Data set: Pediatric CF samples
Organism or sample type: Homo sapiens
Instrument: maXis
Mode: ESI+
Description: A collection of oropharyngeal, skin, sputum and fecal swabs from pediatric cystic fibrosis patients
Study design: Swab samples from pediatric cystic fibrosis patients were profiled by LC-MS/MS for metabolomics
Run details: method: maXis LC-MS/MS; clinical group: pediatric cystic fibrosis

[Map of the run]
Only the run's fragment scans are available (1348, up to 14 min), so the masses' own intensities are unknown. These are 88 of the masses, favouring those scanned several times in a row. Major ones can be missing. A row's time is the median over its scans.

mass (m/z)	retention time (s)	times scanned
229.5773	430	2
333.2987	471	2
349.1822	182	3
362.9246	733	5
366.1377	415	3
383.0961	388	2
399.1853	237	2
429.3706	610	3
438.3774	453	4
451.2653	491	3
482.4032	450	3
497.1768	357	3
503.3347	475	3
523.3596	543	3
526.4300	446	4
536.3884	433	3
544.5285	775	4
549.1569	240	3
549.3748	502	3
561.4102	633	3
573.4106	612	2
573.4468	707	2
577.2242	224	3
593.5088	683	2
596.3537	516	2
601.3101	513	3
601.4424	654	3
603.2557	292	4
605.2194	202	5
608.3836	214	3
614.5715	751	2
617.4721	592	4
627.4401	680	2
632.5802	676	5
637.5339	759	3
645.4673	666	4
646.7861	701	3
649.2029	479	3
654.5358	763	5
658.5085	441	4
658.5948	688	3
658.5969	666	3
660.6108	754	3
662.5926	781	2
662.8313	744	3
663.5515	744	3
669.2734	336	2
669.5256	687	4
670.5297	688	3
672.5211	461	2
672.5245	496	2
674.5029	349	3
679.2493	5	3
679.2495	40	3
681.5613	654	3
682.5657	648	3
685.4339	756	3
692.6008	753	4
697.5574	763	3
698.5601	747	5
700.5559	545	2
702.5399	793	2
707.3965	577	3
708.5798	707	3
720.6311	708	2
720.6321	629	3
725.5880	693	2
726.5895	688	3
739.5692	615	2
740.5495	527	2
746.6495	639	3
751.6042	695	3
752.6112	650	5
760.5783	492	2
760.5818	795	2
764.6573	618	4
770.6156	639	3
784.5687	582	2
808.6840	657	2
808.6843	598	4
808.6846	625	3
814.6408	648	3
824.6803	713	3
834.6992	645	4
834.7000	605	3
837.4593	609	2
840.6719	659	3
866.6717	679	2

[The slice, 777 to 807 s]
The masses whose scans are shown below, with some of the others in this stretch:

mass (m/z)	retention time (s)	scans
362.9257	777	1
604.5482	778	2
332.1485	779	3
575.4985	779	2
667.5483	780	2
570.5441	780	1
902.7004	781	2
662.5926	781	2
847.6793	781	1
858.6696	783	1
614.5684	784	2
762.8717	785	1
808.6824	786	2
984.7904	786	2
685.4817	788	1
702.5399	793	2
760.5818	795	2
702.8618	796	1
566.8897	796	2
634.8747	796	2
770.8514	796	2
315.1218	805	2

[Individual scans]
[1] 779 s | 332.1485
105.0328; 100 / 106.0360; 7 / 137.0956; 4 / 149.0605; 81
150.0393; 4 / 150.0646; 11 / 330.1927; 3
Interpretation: Tentatively Diethylene glycol dibenzoate, O=C(OCCOCCOC(=O)c1ccccc1)c1ccccc1 (C18H18O5, [M+NH4]+). Another ion of the same compound would help confirm this.
Annotated peaks:
  m/z 150.0393 C4H8NO5+ loss of C14H14
  m/z 137.0956 C9H13O+ loss of C9H9NO4
  m/z 105.0328 C7H5O+

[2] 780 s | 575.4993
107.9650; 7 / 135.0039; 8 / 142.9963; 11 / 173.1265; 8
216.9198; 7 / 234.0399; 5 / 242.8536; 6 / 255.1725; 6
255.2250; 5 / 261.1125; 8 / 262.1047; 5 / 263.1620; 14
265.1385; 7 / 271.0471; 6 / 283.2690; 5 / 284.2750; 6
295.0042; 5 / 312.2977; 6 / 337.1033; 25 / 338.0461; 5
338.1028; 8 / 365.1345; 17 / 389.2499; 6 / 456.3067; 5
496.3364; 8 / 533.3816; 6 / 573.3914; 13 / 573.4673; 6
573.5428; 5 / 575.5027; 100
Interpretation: Ion formula probably C35H68NaO4+. Another ion of the same compound would help confirm this.

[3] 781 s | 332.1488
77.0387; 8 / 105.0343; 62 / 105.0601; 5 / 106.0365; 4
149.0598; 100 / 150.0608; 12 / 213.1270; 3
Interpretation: Ion formula probably C18H22NO5+. Another ion of the same compound would help confirm this.
Annotated peaks:
  m/z 149.0598 C9H9O2+ loss of C9H13NO3
  m/z 77.0387 C6H5+

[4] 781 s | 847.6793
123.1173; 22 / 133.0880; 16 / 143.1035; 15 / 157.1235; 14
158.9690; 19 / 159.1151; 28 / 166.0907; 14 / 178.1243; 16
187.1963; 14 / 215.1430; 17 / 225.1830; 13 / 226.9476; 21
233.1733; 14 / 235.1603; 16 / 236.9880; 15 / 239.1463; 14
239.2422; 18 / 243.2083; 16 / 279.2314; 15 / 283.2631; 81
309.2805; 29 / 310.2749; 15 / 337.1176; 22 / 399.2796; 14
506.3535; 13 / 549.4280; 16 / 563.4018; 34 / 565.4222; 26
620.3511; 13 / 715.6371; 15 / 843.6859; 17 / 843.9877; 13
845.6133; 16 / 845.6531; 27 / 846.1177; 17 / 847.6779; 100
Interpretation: Precursor loses C5H8O4 to 715.6371. Small ions: 123.1173 C9H15+.

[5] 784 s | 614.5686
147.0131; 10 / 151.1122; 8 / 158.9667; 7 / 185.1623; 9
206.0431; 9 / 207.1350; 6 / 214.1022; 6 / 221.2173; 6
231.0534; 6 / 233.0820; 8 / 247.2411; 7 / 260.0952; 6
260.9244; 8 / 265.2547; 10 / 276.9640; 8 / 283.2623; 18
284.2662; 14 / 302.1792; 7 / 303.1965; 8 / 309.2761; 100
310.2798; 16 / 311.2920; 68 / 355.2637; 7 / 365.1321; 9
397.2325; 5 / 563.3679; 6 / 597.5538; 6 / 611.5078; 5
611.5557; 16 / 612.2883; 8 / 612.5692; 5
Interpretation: Ion formula probably C37H76NO5+.

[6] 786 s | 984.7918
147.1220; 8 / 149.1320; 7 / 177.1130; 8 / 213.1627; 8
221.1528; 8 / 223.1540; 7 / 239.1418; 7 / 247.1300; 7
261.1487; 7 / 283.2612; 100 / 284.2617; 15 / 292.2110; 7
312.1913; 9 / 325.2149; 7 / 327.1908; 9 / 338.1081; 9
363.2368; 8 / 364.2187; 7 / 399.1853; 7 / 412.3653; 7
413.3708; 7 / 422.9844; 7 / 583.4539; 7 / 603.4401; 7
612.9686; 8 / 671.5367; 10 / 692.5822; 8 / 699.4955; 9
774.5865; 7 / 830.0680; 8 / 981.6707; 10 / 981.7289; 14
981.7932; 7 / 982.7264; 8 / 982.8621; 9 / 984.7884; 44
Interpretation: Small ions: 149.1320 C11H17+.

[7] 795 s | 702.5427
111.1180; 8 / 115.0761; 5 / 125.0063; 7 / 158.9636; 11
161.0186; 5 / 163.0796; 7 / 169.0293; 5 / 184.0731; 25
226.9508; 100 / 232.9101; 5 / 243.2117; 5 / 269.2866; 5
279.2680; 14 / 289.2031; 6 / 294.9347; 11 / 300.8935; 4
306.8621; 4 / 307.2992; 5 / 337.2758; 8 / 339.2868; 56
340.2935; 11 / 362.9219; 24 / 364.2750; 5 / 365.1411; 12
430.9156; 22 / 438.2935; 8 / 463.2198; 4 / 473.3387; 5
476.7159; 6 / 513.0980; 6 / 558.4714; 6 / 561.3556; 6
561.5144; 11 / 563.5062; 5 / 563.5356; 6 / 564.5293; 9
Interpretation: Ion C39H77NO7P+, likely [M+H]+ of C39H76NO7P; structure open. Much of the strong signal is not assigned to this ion.

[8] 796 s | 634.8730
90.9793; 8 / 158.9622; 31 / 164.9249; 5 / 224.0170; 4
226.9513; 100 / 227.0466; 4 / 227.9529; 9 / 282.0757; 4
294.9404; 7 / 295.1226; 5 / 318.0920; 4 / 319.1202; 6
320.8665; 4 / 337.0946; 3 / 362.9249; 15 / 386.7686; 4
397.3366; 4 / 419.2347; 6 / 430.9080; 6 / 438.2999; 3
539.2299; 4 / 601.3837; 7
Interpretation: Reads as salt cluster ion.

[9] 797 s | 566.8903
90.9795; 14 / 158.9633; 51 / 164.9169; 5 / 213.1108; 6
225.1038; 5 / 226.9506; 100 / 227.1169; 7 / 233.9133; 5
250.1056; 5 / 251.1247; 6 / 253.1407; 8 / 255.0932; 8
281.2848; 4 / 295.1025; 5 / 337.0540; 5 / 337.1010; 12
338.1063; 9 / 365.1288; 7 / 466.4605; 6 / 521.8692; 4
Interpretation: Reads as salt cluster ion.

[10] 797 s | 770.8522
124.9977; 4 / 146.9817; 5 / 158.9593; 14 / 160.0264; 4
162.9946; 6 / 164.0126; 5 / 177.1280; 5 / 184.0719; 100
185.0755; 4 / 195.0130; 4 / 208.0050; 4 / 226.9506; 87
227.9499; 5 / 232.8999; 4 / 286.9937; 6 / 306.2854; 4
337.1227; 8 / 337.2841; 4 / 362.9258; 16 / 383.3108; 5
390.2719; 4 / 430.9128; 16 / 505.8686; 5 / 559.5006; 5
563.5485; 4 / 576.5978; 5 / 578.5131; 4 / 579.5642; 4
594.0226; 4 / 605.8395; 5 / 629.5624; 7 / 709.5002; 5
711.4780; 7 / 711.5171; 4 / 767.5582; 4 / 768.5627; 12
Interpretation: Reads as salt cluster ion. A better scan would help confirm this.

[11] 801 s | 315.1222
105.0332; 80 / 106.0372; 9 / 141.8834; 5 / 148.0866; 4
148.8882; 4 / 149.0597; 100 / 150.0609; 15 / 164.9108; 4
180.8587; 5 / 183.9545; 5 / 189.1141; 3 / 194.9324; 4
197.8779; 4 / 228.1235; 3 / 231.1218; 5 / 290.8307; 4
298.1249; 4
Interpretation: Tentatively Diethylene glycol dibenzoate, O=C(OCCOCCOC(=O)c1ccccc1)c1ccccc1 (C18H18O5, [M+H]+). Class: Benzene and substituted derivatives. A better scan would help confirm this.
Candidates for C18H18O5 [M+H]+, with the chance of each:
  Diethylene glycol dibenzoate, O=C(OCCOCCOC(=O)c1ccccc1)c1ccccc1: 68%
  not listed: 32%
Annotated peaks:
  m/z 149.0597 C9H9O2+ loss of C9H10O3
  m/z 105.0332 C7H5O+

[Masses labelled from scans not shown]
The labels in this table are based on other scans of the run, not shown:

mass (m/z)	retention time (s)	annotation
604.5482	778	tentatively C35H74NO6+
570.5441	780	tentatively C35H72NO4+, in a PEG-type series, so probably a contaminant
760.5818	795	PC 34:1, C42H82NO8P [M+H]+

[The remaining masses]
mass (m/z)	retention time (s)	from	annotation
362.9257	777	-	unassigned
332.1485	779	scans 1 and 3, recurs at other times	tentatively Diethylene glycol dibenzoate, C18H18O5 [M+NH4]+, usually a lab contaminant (perhaps background, or a peak's tail)
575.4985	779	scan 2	tentatively C35H68NaO4+
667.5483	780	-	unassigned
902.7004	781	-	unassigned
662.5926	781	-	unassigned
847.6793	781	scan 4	unassigned
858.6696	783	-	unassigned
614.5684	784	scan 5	tentatively C37H76NO5+, in a PEG-type series, so probably a contaminant
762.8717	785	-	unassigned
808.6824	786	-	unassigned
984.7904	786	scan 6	unassigned
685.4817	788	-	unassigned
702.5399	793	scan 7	probably C39H76NO7P [M+H]+ (the spectrum may be mixed)
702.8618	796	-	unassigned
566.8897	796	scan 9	probably a salt cluster ion
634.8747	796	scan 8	probably a salt cluster ion
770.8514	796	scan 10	probably a salt cluster ion
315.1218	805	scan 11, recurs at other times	tentatively Diethylene glycol dibenzoate, C18H18O5 [M+H]+, usually a lab contaminant (perhaps background, or a peak's tail)